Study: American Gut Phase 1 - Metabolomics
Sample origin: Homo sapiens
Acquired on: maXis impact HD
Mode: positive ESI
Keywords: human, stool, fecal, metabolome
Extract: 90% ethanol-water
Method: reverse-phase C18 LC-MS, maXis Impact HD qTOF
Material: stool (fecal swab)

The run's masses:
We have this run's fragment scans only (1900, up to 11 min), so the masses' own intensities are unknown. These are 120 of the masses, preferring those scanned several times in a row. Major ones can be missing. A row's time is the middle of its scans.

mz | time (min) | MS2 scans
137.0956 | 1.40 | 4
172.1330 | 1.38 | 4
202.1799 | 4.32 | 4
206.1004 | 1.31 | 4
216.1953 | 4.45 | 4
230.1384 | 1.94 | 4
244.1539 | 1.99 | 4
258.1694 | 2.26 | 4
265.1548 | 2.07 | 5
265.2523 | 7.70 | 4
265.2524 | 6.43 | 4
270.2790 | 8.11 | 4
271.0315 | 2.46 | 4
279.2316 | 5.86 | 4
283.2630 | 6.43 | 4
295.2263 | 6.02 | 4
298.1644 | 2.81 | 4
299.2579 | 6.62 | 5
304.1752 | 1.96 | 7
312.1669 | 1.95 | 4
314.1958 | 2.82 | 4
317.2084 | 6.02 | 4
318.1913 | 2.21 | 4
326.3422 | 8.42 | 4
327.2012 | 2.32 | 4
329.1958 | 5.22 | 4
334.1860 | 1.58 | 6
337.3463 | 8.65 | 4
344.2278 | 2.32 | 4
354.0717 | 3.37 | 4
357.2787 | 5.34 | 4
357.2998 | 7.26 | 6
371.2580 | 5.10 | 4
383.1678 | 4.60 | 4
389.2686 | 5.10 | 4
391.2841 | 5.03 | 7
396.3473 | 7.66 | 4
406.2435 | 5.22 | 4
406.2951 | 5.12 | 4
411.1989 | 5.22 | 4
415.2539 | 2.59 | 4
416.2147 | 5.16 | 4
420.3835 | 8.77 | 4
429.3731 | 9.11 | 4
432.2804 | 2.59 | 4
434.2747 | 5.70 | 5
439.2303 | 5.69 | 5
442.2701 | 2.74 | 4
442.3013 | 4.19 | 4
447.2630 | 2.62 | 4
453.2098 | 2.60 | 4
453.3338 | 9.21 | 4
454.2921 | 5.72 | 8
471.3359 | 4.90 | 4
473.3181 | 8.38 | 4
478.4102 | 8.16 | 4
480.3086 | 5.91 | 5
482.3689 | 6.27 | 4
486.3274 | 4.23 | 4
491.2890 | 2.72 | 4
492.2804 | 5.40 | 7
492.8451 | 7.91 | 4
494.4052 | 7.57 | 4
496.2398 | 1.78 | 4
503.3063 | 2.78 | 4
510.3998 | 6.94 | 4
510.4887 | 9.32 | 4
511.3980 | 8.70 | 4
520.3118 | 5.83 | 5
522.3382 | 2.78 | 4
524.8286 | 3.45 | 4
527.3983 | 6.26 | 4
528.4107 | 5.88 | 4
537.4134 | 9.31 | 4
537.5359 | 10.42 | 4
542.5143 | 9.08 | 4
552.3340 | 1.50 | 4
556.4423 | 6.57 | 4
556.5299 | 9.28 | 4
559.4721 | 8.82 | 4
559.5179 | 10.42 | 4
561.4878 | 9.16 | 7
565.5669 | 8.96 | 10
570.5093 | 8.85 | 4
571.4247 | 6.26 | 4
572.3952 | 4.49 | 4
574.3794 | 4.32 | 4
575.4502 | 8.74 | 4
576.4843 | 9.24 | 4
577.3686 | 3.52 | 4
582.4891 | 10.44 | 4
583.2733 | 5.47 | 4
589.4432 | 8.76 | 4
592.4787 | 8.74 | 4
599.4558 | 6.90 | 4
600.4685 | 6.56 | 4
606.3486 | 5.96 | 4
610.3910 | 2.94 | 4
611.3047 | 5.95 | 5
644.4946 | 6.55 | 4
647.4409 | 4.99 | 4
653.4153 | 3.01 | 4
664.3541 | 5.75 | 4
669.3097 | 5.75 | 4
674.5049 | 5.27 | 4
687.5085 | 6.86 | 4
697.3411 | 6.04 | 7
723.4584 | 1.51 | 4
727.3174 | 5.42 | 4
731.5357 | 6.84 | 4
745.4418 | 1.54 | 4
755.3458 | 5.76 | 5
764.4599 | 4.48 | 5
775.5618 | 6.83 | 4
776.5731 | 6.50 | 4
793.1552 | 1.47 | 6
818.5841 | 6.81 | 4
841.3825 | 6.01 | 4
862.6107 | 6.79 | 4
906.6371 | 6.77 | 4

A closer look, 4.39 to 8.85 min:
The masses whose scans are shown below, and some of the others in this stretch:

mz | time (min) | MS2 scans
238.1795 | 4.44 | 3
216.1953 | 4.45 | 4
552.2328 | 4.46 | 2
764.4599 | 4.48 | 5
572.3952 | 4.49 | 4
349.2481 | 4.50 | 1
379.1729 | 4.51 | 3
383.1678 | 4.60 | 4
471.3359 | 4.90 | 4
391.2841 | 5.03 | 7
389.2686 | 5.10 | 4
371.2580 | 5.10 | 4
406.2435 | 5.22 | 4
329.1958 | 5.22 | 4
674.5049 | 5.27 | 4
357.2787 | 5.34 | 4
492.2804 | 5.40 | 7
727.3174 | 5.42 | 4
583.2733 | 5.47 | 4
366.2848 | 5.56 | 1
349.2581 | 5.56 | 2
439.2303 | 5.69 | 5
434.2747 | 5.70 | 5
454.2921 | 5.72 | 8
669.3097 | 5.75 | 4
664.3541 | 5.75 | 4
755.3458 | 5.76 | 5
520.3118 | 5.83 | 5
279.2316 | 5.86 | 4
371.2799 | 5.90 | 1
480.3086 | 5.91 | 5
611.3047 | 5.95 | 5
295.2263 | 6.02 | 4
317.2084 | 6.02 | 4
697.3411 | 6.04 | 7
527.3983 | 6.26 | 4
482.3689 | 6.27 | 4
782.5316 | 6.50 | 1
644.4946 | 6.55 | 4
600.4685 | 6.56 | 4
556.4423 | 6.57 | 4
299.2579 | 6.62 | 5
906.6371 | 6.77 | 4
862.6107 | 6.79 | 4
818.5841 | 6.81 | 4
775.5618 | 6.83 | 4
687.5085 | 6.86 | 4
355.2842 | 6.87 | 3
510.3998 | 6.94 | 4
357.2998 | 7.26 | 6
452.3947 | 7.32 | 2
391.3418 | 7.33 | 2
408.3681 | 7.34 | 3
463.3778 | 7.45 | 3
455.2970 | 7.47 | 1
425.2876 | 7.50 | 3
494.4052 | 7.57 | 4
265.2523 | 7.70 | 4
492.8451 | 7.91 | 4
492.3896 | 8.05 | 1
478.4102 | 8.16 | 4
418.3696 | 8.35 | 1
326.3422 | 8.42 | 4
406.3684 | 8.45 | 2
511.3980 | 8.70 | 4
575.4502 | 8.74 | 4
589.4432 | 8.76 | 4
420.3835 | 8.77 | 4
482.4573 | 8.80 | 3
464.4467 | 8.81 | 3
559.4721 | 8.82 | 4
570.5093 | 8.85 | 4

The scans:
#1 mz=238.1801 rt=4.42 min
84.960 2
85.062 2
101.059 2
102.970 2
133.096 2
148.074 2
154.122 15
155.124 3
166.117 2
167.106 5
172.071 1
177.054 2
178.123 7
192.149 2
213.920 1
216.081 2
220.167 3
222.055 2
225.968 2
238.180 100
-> Tentative composition C14H24NO2+. Estimated probability 0.89.
Fragment ions: 101.059 = C5H9O2+ (loss of C9H15N); 154.122 = C9H16NO+ (loss of C5H8O); 167.106 = C10H15O2+ (loss of C4H9N); 178.123 = C11H16NO+ (loss of C3H8O); 238.180 = C14H24NO2+ (precursor)

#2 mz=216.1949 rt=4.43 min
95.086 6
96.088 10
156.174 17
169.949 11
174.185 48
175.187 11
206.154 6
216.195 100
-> C12H26NO2+; most likely C12H25NO2 as [M+H]+. No structure assigned. This scan alone may not settle the call. Estimated probability 0.72.
Fragment ions: 95.086 = C7H11+; 156.174 = C10H22N+ (loss of C2H4O2); 174.185 = C10H24NO+ (loss of C2H2O); 216.195 = C12H26NO2+ (precursor)

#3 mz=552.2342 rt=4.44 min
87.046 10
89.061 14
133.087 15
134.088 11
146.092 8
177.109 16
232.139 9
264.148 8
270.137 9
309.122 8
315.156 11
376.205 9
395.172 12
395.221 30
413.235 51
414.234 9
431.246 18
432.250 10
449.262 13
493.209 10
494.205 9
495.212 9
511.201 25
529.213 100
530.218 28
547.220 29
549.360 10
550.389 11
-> Fragments with one fitting formula: 146.092 C5H12N3O2+.

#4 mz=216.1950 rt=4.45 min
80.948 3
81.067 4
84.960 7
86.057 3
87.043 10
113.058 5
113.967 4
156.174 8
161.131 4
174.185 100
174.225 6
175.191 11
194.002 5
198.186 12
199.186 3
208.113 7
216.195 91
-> C12H26NO2+; most likely C12H25NO2 as [M+H]+. No structure assigned. This scan alone may not settle the call. Estimated probability 0.90.
Fragment ions: 156.174 = C10H22N+ (loss of C2H4O2); 174.185 = C10H24NO+ (loss of C2H2O); 216.195 = C12H26NO2+ (precursor)
Candidates for C12H25NO2 [M+H]+, with the chance of each: CC(=O)NCCCCCCCCCCO (in silico) 0.09; CCCCCCCCN(CCO)C(C)=O (in silico) 0.05; none of these 0.86

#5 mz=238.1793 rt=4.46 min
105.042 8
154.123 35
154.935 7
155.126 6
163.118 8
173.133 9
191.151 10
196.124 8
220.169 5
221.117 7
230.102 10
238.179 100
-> Tentative composition C14H24NO2+. This scan alone may not settle the call.

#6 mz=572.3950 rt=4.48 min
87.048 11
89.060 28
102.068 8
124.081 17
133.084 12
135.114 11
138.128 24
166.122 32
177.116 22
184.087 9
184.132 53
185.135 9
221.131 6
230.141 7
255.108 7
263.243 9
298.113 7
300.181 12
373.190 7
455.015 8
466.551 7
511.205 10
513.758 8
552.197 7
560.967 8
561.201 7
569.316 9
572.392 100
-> Fragments with one fitting formula: 166.122 C10H16NO+, 138.128 C9H16N+, 89.060 C4H9O2+.

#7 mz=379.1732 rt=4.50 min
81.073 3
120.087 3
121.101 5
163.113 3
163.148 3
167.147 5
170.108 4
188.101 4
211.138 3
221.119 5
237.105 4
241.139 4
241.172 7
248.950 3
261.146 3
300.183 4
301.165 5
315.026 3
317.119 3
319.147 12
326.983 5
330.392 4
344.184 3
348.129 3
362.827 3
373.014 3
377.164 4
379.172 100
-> Tentative composition C18H28NaO7+. This scan alone may not settle the call.

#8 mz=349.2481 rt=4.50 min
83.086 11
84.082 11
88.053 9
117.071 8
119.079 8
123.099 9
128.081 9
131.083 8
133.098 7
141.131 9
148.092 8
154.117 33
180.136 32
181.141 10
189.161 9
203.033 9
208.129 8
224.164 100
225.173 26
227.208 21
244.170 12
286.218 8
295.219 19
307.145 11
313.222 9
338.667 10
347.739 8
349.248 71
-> Tentative composition C20H33N2O3+.

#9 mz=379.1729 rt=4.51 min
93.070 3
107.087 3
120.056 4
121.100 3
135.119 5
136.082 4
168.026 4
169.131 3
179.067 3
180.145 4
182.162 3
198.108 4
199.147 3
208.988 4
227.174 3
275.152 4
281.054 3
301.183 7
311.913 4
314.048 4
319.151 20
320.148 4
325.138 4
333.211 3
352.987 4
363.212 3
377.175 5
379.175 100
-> Mass differences fit C2H4O2 to 319.151. Fragments with one fitting formula: 93.070 C7H9+.

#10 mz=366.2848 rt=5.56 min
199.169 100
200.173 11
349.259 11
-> C18H40NO6+; most likely C18H36O6 as [M+NH4]+. No structure assigned. Estimated probability 0.99.
Fragment ions: 199.169 = C12H23O2+; 349.259 = C18H37O6+ (loss of NH3)
Candidates for C18H36O6 [M+NH4]+, with the chance of each: 2-[2-[2-(2-hydroxyethoxy)ethoxy]ethoxy]ethyl decanoate, CCCCCCCCCC(=O)OCCOCCOCCOCCO 0.43; none of these 0.57

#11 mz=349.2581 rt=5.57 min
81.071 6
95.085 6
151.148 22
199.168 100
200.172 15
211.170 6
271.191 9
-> Comes out with scan 10, and the two masses fit one molecule, C18H36O6, as [M+NH4]+ there and [M+H]+ here. [M+H]+ of C18H36O6, probably 2-[2-[2-(2-hydroxyethoxy)ethoxy]ethoxy]ethyl decanoate, CCCCCCCCCC(=O)OCCOCCOCCOCCO. Estimated probability 0.71. Class: Fatty Acyls.
Fragment ions: 95.085 = C7H11+; 151.148 = C11H19+; 199.168 = C12H23O2+ from *CCOC(=O)CCCCCCCCC
Candidates for C18H36O6 [M+H]+, with the chance of each: 2-[2-[2-(2-hydroxyethoxy)ethoxy]ethoxy]ethyl decanoate, CCCCCCCCCC(=O)OCCOCCOCCOCCO 0.71; none of these 0.29

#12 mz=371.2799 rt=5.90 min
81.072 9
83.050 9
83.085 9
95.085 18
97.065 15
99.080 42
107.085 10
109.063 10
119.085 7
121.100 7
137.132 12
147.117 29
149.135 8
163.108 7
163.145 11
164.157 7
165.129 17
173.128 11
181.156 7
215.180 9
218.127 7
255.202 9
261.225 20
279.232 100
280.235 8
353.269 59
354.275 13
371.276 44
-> Mass differences fit H2O to 353.269. Fragments with one fitting formula: 147.117 C11H15+, 137.132 C10H17+, 119.085 C9H11+, 107.085 C8H11+, 99.080 C6H11O+, 83.085 C6H11+.

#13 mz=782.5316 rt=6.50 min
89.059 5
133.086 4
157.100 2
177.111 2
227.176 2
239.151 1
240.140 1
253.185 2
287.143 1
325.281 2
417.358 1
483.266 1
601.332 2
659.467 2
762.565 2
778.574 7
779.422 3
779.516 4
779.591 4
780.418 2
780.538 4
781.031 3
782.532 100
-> Fragments with one fitting formula: 89.059 C4H9O2+.

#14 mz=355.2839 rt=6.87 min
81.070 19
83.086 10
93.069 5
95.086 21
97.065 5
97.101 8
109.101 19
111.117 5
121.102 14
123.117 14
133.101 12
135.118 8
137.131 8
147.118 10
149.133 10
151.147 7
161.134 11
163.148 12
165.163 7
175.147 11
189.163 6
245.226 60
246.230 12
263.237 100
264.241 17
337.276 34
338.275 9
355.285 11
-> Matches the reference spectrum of MG 18:2: C21H38O4, ion [M+H]+.
Fragment ions: 81.070 = C6H9+; 83.086 = C6H11+; 93.069 = C7H9+; 95.086 = C7H11+; 97.065 = C6H9O+; 97.101 = C7H13+; 109.101 = C8H13+; 111.117 = C8H15+; 121.102 = C9H13+; 123.117 = C9H15+; 137.131 = C10H17+; 149.133 = C11H17+; 151.147 = C11H19+; 163.148 = C12H19+ (loss of C9H20O4); 165.163 = C12H21+ (loss of C9H18O4); 175.147 = C13H19+; 189.163 = C14H21+; 245.226 = C18H29+; 263.237 = C18H31O+ (loss of C3H8O3); 355.285 = C21H39O4+ (precursor)

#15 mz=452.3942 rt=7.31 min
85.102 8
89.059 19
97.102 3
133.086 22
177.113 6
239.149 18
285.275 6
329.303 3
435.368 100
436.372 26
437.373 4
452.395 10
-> Ion formula C24H54NO6+; adduct and structure open. Another ion of the same compound would help confirm this. Estimated probability 0.95.
Fragment ions: 239.149 = C10H23O6+; 435.368 = C24H51O6+ (loss of NH3); 452.395 = C24H54NO6+ (precursor)

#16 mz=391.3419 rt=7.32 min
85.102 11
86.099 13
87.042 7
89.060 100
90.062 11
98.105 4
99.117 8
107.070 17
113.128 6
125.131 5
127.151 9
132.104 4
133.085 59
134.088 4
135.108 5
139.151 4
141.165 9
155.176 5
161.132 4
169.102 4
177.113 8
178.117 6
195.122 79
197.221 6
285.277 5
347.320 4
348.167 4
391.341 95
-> C22H47O5+; most likely C22H46O5 as [M+H]+. No structure assigned. Estimated probability 0.97.
Fragment ions: 99.117 = C7H15+; 107.070 = C4H11O3+; 161.132 = C12H17+; 195.122 = C8H19O5+ (loss of C14H28); 285.277 = C18H37O2+ (loss of C4H10O3); 391.341 = C22H47O5+ (precursor)
Candidates for C22H46O5 [M+H]+, with the chance of each: 2-[2-[2-(2-tetradecoxyethoxy)ethoxy]ethoxy]ethanol, CCCCCCCCCCCCCCOCCOCCOCCOCCO 0.48; none of these 0.52

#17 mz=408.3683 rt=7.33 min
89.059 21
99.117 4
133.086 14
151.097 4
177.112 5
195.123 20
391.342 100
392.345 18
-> Appears at about the same time as scan 16, and the two masses fit one molecule, C22H46O5, as [M+H]+ there and [M+NH4]+ here. Tentatively 2-[2-[2-(2-tetradecoxyethoxy)ethoxy]ethoxy]ethanol, CCCCCCCCCCCCCCOCCOCCOCCOCCO or a related isomer (C22H46O5, [M+NH4]+). Estimated probability 0.62.
Fragment ions: 195.123 = C8H19O5+; 391.342 = C22H47O5+ (loss of NH3)

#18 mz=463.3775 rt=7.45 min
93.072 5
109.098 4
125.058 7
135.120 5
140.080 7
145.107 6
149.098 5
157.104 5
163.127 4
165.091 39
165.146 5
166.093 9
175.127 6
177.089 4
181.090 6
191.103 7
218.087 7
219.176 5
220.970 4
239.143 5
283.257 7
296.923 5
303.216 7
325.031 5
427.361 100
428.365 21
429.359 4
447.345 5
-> Tentative composition C29H51O4+.

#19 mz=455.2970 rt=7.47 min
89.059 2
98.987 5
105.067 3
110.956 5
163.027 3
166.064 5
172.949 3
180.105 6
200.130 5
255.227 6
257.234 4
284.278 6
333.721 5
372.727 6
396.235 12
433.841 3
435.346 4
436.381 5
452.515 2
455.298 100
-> Tentative composition C23H44NaO7+. Another ion of the same compound would help confirm this.

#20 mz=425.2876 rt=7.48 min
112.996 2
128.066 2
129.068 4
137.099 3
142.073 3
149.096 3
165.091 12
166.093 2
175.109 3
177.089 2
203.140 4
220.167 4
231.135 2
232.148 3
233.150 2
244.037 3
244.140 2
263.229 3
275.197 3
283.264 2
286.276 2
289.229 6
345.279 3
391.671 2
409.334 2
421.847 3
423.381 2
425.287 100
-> Tentative composition C22H42NaO6+. This scan alone may not settle the call.

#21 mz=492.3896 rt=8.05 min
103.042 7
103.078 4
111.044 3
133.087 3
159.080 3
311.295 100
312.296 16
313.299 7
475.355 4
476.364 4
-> Tentative composition C26H54NO7+. Another ion of the same compound would help confirm this.

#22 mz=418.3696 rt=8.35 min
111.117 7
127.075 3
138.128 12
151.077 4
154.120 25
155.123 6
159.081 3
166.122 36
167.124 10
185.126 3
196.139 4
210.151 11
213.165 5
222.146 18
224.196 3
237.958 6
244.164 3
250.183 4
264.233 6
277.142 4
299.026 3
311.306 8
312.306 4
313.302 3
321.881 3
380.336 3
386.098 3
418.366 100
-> Fragments with one fitting formula: 166.122 C10H16NO+, 138.128 C9H16N+, 127.075 C7H11O2+.

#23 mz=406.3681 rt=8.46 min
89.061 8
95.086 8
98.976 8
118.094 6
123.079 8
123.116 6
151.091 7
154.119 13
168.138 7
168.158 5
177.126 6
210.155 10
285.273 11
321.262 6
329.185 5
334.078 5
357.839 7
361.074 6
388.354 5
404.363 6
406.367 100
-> Ion formula C26H48NO2+; adduct and structure open. This scan alone may not settle the call.

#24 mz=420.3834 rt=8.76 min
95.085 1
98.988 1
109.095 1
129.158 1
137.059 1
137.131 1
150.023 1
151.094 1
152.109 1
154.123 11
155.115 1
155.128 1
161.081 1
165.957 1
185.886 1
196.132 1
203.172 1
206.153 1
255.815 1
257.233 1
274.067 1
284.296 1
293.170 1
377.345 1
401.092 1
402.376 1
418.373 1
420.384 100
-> Ion formula C27H50NO2+; adduct and structure open. This scan alone may not settle the call. Estimated probability 0.96.
Fragment ions: 95.085 = C7H11+; 137.059 = C8H9O2+; 154.123 = C9H16NO+; 196.132 = C11H18NO2+; 206.153 = C13H20NO+; 420.384 = C27H50NO2+ (precursor)

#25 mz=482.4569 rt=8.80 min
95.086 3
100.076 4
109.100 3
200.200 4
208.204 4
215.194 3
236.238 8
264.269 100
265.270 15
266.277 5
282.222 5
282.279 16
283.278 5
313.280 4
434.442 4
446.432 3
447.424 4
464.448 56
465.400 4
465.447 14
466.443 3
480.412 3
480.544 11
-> Cer 18:1;O2/12:0, C30H59NO3, [M+H]+; ceramide by its class-specific fragments. Double-bond positions are not determined.
Fragment ions: 236.238 = C16H30N+; 264.269 = C18H34N+; 282.279 = C18H36NO+

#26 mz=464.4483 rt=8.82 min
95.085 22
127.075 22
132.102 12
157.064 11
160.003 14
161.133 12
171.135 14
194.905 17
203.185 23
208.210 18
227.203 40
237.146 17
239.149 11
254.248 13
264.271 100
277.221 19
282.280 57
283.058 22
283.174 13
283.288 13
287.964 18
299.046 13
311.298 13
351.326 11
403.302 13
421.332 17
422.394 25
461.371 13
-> Appears at about the same time as scan 25, and together they fit one molecule, C30H59NO3, as [M+H]+ there and [M+H-H2O]+ here. Going by this scan only: Fragments with one fitting formula: 161.133 C12H17+, 157.064 C11H9O+, 132.102 C6H14NO2+, 127.075 C7H11O2+, 95.085 C7H11+.

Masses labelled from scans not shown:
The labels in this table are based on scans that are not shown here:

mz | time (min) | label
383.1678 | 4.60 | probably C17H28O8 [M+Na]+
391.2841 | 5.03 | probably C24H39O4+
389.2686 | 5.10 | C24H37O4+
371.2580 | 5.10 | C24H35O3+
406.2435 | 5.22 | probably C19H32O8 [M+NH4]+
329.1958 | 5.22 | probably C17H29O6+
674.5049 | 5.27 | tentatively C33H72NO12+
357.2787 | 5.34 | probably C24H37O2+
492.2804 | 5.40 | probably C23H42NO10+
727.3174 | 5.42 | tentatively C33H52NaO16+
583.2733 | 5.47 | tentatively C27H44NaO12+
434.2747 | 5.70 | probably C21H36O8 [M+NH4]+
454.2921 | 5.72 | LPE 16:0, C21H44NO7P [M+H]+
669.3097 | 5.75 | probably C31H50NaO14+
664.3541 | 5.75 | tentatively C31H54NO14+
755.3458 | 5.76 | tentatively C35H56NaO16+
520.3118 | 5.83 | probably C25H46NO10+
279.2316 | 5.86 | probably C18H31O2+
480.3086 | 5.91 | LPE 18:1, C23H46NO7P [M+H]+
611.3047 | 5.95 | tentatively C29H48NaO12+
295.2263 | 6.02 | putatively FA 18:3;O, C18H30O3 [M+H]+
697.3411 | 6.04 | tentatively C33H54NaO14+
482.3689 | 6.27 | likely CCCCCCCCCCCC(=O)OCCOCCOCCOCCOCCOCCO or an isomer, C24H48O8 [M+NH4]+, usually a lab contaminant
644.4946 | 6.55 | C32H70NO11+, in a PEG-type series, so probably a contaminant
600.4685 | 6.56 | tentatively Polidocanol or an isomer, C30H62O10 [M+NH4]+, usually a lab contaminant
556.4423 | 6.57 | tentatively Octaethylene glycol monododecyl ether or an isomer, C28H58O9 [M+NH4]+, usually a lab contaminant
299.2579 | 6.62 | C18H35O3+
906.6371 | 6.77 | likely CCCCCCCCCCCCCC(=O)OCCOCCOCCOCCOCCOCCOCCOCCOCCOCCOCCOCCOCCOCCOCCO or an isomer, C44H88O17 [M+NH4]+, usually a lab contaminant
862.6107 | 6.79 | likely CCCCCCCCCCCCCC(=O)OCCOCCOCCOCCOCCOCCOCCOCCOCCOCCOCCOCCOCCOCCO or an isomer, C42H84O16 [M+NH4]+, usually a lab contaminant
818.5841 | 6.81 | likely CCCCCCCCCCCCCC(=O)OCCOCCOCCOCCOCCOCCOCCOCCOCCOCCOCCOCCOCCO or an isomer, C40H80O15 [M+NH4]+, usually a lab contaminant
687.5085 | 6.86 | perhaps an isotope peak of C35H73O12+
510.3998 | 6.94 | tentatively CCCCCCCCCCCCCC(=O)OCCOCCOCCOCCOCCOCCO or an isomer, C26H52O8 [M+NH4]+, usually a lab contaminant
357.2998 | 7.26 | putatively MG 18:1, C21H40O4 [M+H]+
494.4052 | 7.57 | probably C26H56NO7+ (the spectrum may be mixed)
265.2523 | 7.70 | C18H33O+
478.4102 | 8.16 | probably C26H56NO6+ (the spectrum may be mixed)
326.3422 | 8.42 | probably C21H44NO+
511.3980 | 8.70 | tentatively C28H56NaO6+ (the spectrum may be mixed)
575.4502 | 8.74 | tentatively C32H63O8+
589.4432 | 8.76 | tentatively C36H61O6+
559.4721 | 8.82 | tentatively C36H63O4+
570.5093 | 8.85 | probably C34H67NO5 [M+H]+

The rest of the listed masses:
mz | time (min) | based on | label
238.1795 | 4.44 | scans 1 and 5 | tentatively C14H24NO2+
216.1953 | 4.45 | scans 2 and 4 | probably C12H25NO2 [M+H]+
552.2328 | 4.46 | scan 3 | unknown
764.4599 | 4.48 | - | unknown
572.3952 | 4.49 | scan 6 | unknown
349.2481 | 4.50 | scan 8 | tentatively C20H33N2O3+
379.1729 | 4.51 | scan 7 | tentatively C18H28NaO7+
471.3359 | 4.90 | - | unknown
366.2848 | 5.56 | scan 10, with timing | probably [M+NH4]+ of the molecule that gives 349.2581 (C18H36O6), usually a lab contaminant
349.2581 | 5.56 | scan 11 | likely 2-[2-[2-(2-hydroxyethoxy)ethoxy]ethoxy]ethyl decanoate, C18H36O6 [M+H]+, usually a lab contaminant
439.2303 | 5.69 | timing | probably [M+Na]+ of the molecule that gives 434.2747 (C21H36O8)
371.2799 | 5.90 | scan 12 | unknown
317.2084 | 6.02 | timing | probably [M+Na]+ of the molecule that gives 295.2263 (putatively FA 18:3;O)
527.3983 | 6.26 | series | likely a PEG-type polymer or detergent, one of a series with steps of C2H4O
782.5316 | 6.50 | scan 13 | unknown
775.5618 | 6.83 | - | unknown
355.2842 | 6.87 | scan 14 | putatively MG 18:2, C21H38O4 [M+H]+
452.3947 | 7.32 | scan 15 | probably C24H54NO6+
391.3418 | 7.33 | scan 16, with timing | probably [M+H]+ of the molecule that gives 408.3681 (C22H46O5), usually a lab contaminant
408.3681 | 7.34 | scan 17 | tentatively 2-[2-[2-(2-tetradecoxyethoxy)ethoxy]ethoxy]ethanol or an isomer, C22H46O5 [M+NH4]+, usually a lab contaminant
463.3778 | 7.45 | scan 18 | tentatively C29H51O4+
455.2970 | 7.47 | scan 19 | tentatively C23H44NaO7+
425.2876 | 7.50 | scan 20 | tentatively C22H42NaO6+
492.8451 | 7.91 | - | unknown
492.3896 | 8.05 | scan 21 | tentatively C26H54NO7+
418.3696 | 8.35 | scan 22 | unknown
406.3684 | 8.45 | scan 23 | probably C26H48NO2+
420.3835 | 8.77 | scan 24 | probably C27H50NO2+
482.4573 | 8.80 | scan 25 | Cer 18:1;O2/12:0, C30H59NO3 [M+H]+
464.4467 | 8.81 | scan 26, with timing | probably [M+H-H2O]+ of the molecule that gives 482.4573 (Cer 18:1;O2/12:0)

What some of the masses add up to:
- At 5.56 min, 2 masses probably come from one molecule, likely 2-[2-[2-(2-hydroxyethoxy)ethoxy]ethoxy]ethyl decanoate (C18H36O6), usually a lab contaminant: 349.2581 [M+H]+ and 366.2848 [M+NH4]+.
- At 5.70 min, 2 masses probably come from one molecule, C21H36O8: 434.2747 [M+NH4]+ and 439.2303 [M+Na]+.
- At 6.02 min, 2 masses probably come from one molecule, putatively FA 18:3;O (C18H30O3): 295.2263 [M+H]+ and 317.2084 [M+Na]+.
- At 7.34 min, 2 masses probably come from one molecule, tentatively 2-[2-[2-(2-tetradecoxyethoxy)ethoxy]ethoxy]ethanol or an isomer (C22H46O5), usually a lab contaminant: 408.3681 [M+NH4]+ and 391.3418 [M+H]+.
- At 8.80 min, 2 masses probably come from one molecule, Cer 18:1;O2/12:0 (C30H59NO3): 482.4573 [M+H]+ and 464.4467 [M+H-H2O]+.